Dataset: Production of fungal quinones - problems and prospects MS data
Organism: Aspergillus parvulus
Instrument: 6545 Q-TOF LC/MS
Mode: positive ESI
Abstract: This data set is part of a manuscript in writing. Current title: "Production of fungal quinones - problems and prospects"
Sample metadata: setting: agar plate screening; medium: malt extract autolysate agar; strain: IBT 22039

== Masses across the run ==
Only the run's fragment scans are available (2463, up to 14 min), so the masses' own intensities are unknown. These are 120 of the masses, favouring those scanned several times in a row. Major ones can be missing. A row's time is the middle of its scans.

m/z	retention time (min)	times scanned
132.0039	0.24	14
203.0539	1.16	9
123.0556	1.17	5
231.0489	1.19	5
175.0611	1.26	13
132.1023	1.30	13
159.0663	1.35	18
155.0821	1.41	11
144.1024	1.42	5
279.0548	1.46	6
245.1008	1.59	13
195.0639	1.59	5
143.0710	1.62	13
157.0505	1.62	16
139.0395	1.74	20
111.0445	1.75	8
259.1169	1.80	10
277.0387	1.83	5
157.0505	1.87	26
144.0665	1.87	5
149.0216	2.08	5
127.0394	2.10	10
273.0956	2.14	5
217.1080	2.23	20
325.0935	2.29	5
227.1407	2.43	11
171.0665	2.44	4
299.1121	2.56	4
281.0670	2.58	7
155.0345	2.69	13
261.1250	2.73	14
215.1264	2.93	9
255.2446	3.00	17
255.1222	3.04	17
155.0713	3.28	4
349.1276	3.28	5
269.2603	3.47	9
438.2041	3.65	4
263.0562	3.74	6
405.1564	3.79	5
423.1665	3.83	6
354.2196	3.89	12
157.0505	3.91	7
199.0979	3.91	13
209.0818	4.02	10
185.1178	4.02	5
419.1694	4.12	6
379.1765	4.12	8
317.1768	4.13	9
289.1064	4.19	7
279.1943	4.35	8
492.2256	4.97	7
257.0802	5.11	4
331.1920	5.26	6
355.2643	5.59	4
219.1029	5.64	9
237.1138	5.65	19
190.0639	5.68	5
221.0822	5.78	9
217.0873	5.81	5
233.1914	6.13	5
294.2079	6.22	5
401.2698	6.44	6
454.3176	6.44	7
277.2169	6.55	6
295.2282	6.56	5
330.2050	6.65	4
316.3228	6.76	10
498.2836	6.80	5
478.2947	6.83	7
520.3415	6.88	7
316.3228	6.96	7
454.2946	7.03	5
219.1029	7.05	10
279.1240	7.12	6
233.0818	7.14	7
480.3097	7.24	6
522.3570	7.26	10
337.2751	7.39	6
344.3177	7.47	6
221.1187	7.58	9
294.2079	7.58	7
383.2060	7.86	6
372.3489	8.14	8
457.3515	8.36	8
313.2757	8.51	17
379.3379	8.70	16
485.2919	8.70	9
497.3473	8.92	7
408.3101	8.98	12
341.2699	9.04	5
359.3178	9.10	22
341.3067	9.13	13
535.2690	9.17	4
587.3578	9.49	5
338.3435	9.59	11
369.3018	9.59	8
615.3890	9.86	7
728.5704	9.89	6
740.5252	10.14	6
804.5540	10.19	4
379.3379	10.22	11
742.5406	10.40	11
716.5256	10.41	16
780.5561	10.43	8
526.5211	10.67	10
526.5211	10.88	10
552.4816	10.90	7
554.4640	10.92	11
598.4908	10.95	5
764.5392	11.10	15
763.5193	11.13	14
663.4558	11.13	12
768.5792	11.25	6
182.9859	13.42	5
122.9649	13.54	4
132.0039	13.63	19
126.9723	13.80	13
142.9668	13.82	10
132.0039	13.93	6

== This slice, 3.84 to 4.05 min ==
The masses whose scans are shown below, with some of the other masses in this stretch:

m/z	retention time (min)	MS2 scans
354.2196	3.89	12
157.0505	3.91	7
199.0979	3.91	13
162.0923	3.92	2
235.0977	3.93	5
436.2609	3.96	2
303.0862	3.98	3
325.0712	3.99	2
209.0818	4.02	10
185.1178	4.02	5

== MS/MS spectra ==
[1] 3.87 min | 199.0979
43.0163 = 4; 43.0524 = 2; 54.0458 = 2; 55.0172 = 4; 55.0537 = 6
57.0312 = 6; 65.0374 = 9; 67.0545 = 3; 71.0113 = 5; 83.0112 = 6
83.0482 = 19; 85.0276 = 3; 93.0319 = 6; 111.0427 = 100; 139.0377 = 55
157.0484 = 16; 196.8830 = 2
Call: Composition C10H15O4+; not identified further. Likely class: Pyrans.
Peak formulas, by exact mass:
  157.0484 = C7H9O4+ loss of C3H6
  139.0377 = C7H7O3+ loss of C3H8O
  111.0427 = C6H7O2+ loss of C4H8O2
  93.0319 = C6H5O+ loss of C4H10O3
  83.0482 = C5H7O+ loss of C5H8O3
  83.0112 = C4H3O2+ loss of C6H12O2
  71.0113 = C3H3O2+ loss of C7H12O2
  65.0374 = C5H5+ loss of C5H10O4
  55.0537 = C4H7+ loss of C6H8O4
  55.0172 = C3H3O+ loss of C7H12O3

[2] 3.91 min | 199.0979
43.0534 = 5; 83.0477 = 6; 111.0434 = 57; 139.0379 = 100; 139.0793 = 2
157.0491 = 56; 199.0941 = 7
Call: Composition C10H15O4+; not identified further.
Peak formulas, by exact mass:
  199.0941 = precursor
  157.0491 = C7H9O4+ loss of C3H6
  139.0379 = C7H7O3+ loss of C3H8O
  111.0434 = C6H7O2+ loss of C4H8O2
  83.0477 = C5H7O+ loss of C5H8O3
  43.0534 = C3H7+ loss of C7H8O4

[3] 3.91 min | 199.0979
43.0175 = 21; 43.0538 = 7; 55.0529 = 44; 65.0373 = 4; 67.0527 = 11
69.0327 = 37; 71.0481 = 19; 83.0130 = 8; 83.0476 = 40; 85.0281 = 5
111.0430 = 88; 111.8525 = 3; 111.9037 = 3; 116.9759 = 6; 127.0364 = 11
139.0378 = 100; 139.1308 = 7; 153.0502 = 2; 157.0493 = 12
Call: Composition C10H15O4+; not identified further.
Peak formulas, by exact mass:
  157.0493 = C7H9O4+ loss of C3H6
  139.0378 = C7H7O3+ loss of C3H8O
  111.0430 = C6H7O2+ loss of C4H8O2
  85.0281 = C4H5O2+ loss of C6H10O2
  83.0476 = C5H7O+ loss of C5H8O3
  83.0130 = C4H3O2+ loss of C6H12O2
  71.0481 = C4H7O+ loss of C6H8O3
  69.0327 = C4H5O+ loss of C6H10O3
  55.0529 = C4H7+ loss of C6H8O4
  43.0538 = C3H7+ loss of C7H8O4
  43.0175 = C2H3O+ loss of C8H12O3

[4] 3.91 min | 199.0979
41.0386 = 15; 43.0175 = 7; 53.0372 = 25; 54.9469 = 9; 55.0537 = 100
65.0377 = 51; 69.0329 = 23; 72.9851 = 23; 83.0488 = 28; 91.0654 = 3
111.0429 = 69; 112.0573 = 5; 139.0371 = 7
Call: Composition C10H15O4+; not identified further.
Peak formulas, by exact mass:
  139.0371 = C7H7O3+ loss of C3H8O
  111.0429 = C6H7O2+ loss of C4H8O2
  83.0488 = C5H7O+ loss of C5H8O3
  69.0329 = C4H5O+ loss of C6H10O3
  65.0377 = C5H5+ loss of C5H10O4
  55.0537 = C4H7+ loss of C6H8O4
  53.0372 = C4H5+ loss of C6H10O4
  43.0175 = C2H3O+ loss of C8H12O3
  41.0386 = C3H5+ loss of C7H10O4

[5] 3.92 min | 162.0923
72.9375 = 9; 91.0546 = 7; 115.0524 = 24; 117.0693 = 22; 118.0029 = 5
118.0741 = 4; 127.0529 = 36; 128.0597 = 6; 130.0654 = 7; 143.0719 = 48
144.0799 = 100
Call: Likely Indole-3-ethanol, OCCc1c[nH]c2ccccc12 (C10H11NO, [M+H]+). Likely class: Indoles and derivatives.
Possible structures for C10H11NO [M+H]+ (probability):
  Indole-3-ethanol, OCCc1c[nH]c2ccccc12 0.74
  something else 0.26
Peak formulas, by exact mass:
  144.0799 = C10H10N+ loss of H2O
  143.0719 = C10H9N+•
  127.0529 = C10H7+ loss of H2O + NH3
  117.0693 = C9H9+ loss of CH3NO
  91.0546 = C7H7+ loss of C3H5NO

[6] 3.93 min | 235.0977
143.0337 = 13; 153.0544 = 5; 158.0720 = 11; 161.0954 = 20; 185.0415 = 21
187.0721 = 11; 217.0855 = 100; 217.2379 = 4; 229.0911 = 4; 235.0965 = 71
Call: Ion C13H15O4+, likely [M+H]+ of C13H14O4; structure open.
Peak formulas, by exact mass:
  235.0965 = precursor
  217.0855 = C13H13O3+ loss of H2O
  161.0954 = C11H13O+ loss of C2H2O3
  158.0720 = C11H10O+•
  153.0544 = C8H9O3+ loss of C5H6O
  143.0337 = C6H7O4+ loss of C7H8

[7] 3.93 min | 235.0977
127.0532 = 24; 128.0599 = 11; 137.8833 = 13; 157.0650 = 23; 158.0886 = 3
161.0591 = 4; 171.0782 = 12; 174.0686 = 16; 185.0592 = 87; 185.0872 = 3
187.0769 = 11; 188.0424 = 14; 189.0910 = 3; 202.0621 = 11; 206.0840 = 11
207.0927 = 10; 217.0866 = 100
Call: Composition C13H15O4+; not identified further. This scan alone may not settle the call.

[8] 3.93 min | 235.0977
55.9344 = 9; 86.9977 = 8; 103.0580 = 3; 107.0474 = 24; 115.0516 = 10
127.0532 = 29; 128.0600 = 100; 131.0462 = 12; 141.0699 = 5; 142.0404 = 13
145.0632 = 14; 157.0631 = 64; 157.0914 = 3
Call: Composition C13H15O4+; not identified further.
Peak formulas, by exact mass:
  157.0631 = C11H9O+ loss of C2H6O3
  145.0632 = C10H9O+ loss of C3H6O3
  142.0404 = C10H6O+•
  141.0699 = C11H9+ loss of C2H6O4
  127.0532 = C10H7+ loss of C3H8O4
  107.0474 = C7H7O+ loss of C6H8O3

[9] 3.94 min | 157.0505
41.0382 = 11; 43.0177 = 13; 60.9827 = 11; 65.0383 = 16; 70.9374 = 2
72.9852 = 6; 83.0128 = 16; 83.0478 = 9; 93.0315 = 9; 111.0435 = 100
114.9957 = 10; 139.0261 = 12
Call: Composition C7H9O4+; not identified further.
Peak formulas, by exact mass:
  111.0435 = C6H7O2+ loss of CH2O2
  83.0478 = C5H7O+ loss of C2H2O3
  83.0128 = C4H3O2+ loss of C3H6O2
  65.0383 = C5H5+ loss of C2H4O4
  43.0177 = C2H3O+ loss of C5H6O3
  41.0382 = C3H5+ loss of C4H4O4

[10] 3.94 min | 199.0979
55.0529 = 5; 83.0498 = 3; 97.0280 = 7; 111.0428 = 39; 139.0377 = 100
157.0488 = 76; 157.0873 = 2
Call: Ion C10H15O4+, likely [M+H]+ of C10H14O4; structure open.
Peak formulas, by exact mass:
  157.0488 = C7H9O4+ loss of C3H6
  139.0377 = C7H7O3+ loss of C3H8O
  111.0428 = C6H7O2+ loss of C4H8O2
  97.0280 = C5H5O2+ loss of C5H10O2
  55.0529 = C4H7+ loss of C6H8O4

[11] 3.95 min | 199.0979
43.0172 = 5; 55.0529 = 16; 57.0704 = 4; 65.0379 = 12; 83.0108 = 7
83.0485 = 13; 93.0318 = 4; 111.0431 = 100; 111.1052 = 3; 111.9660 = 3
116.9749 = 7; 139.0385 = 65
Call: Composition C10H15O4+; not identified further. Likely class: Pyrans.
Peak formulas, by exact mass:
  139.0385 = C7H7O3+ loss of C3H8O
  111.0431 = C6H7O2+ loss of C4H8O2
  83.0485 = C5H7O+ loss of C5H8O3
  65.0379 = C5H5+ loss of C5H10O4
  57.0704 = C4H9+ loss of C6H6O4
  55.0529 = C4H7+ loss of C6H8O4
  43.0172 = C2H3O+ loss of C8H12O3

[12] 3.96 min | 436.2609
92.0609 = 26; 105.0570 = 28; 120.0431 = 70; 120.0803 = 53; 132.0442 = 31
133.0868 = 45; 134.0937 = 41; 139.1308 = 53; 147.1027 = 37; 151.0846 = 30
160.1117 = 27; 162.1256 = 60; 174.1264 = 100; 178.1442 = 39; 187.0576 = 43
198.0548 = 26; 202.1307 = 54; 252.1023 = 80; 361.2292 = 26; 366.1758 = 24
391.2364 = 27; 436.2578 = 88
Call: By mass alone: 174.1264 C12H16N+, 160.1117 C11H14N+, 120.0803 C8H10N+. Often a marker: 120.0803 (phenylalanine immonium); isomers are possible.

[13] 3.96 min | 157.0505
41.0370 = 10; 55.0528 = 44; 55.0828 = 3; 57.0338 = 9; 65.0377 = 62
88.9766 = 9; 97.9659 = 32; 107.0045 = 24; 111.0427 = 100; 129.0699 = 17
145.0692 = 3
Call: Ion C7H9O4+, likely [M+H]+ of C7H8O4; structure open.
Possible structures for C7H8O4 [M+H]+ (probability):
  6-hydroxy-5-methyl-2-oxohexa-3,5-dienoic acid, CC(C=CC(=O)C(=O)O)=CO 0.06
  2-hydroxy-5-methyl-6-oxohexa-2,4-dienoic acid, CC(C=O)=CC=C(O)C(=O)O 0.06
  2,6-dioxohept-4-enoic acid, CC(=O)C=CCC(=O)C(=O)O 0.04
  something else 0.84
Peak formulas, by exact mass:
  111.0427 = C6H7O2+ loss of CH2O2
  65.0377 = C5H5+ loss of C2H4O4
  57.0338 = C3H5O+ loss of C4H4O3

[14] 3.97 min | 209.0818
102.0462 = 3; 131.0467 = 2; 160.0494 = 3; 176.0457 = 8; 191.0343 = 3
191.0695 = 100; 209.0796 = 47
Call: Ion C11H13O4+, likely [M+H]+ of C11H12O4; structure open.
Possible structures for C11H12O4 [M+H]+ (probability):
  3,4-Dimethoxycinnamic acid, COc1ccc(C=CC(=O)O)cc1OC 0.22
  something else 0.78
Peak formulas, by exact mass:
  209.0796 = precursor
  191.0695 = C11H11O3+ loss of H2O

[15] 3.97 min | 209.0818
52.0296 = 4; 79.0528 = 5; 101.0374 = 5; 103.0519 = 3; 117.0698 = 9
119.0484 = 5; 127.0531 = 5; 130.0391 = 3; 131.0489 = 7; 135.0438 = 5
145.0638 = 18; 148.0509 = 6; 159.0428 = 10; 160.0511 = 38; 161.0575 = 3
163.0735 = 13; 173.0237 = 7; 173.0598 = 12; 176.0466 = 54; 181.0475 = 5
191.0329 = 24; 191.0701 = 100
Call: Ion C11H13O4+, likely [M+H]+ of C11H12O4; structure open.

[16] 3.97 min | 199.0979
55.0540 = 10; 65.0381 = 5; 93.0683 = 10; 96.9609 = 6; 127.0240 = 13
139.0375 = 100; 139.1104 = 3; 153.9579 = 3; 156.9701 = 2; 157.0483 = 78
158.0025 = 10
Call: Ion C10H15O4+, likely [M+H]+ of C10H14O4; structure open.
Peak formulas, by exact mass:
  157.0483 = C7H9O4+ loss of C3H6
  139.0375 = C7H7O3+ loss of C3H8O
  93.0683 = C7H9+ loss of C3H6O4
  65.0381 = C5H5+ loss of C5H10O4
  55.0540 = C4H7+ loss of C6H8O4

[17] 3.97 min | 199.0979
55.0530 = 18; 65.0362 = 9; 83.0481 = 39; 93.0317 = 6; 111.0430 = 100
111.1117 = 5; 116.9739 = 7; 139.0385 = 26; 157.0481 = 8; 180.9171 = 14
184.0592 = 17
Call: Composition C10H15O4+; not identified further.
Peak formulas, by exact mass:
  157.0481 = C7H9O4+ loss of C3H6
  139.0385 = C7H7O3+ loss of C3H8O
  111.0430 = C6H7O2+ loss of C4H8O2
  83.0481 = C5H7O+ loss of C5H8O3
  55.0530 = C4H7+ loss of C6H8O4

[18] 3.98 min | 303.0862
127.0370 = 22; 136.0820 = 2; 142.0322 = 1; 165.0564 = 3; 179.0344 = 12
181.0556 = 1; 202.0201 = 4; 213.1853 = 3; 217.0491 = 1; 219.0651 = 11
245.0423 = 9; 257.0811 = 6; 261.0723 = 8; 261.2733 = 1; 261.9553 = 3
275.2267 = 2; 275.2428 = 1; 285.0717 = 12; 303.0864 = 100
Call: Losses from the precursor: H2O to 285.0717, C2H2O to 261.0723.

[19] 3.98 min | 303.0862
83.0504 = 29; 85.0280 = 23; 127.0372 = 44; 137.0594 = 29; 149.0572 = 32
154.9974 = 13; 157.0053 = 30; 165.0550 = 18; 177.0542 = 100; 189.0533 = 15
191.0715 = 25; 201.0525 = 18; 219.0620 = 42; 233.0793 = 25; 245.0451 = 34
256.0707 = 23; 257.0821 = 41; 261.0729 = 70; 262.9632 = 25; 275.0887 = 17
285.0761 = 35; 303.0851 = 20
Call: Composition C16H15O6+; not identified further. This scan alone may not settle the call.
Possible structures for C16H14O6 [M+H]+ (probability):
  COc1ccc(C=CC(=O)C2C(=O)C=C(C)OC2=O)cc1O 0.06
  CC(=O)Oc1cc(OC(C)=O)c2ccccc2c1OC(C)=O 0.04
  6-acetyl-3,7,9-trihydroxy-8,9b-dimethyldibenzofuran-1-one, CC(=O)c1c(O)c(C)c(O)c2c1OC1=CC(O)=CC(=O)C12C 0.04
  something else 0.86
Peak formulas, by exact mass:
  303.0851 = precursor
  275.0887 = C15H15O5+ loss of CO
  261.0729 = C14H13O5+ loss of C2H2O
  256.0707 = C15H12O4+•
  233.0793 = C13H13O4+ loss of C3H2O2
  201.0525 = C12H9O3+ loss of C4H6O3
  189.0533 = C11H9O3+ loss of C5H6O3
  177.0542 = C10H9O3+ loss of C6H6O3
  137.0594 = C8H9O2+ loss of C8H6O4
  127.0372 = C6H7O3+ loss of C10H8O3
  85.0280 = C4H5O2+

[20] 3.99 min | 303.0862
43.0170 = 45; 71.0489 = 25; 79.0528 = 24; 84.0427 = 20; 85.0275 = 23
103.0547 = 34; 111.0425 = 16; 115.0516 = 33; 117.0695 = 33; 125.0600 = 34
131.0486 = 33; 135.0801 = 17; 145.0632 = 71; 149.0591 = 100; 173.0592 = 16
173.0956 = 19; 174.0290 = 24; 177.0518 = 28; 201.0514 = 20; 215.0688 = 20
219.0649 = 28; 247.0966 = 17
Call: Tentative composition C14H16NaO6+.
Peak formulas, by exact mass:
  219.0649 = C12H11O4+ loss of C2H5NaO2
  215.0688 = C13H11O3+
  201.0514 = C10H10NaO3+ loss of C4H6O3
  177.0518 = C8H10NaO3+ loss of C6H6O3
  174.0290 = C10H6O3+•
  173.0956 = C12H13O+ loss of C2H3NaO5
  173.0592 = C11H9O2+ loss of C3H7NaO4
  149.0591 = C9H9O2+ loss of C5H7NaO4
  145.0632 = C10H9O+ loss of C4H7NaO5
  135.0801 = C9H11O+ loss of C5H5NaO5
  131.0486 = C9H7O+ loss of C5H9NaO5
  117.0695 = C9H9+ loss of C5H7NaO6
  111.0425 = C6H7O2+ loss of C8H9NaO4
  85.0275 = C4H5O2+
  79.0528 = C6H7+
  71.0489 = C4H7O+
  43.0170 = C2H3O+

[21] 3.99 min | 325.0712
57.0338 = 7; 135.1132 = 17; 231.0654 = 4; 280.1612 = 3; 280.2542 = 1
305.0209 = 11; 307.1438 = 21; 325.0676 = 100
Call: Tentative composition C16H14NaO6+. This ion alone may not settle the call.

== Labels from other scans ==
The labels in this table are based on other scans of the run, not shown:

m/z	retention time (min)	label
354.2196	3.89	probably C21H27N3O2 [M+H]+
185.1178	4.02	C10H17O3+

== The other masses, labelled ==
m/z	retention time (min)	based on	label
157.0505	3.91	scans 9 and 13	probably C7H8O4 [M+H]+
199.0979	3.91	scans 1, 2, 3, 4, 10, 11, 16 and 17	probably C10H14O4 [M+H]+
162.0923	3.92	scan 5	likely Indole-3-ethanol, C10H11NO [M+H]+
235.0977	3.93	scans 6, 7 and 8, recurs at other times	probably C13H14O4 [M+H]+ (perhaps background, or a peak's tail)
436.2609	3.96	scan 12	no label
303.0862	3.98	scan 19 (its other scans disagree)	probably C16H15O6+
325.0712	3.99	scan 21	tentatively C16H14NaO6+
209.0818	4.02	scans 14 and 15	probably C11H12O4 [M+H]+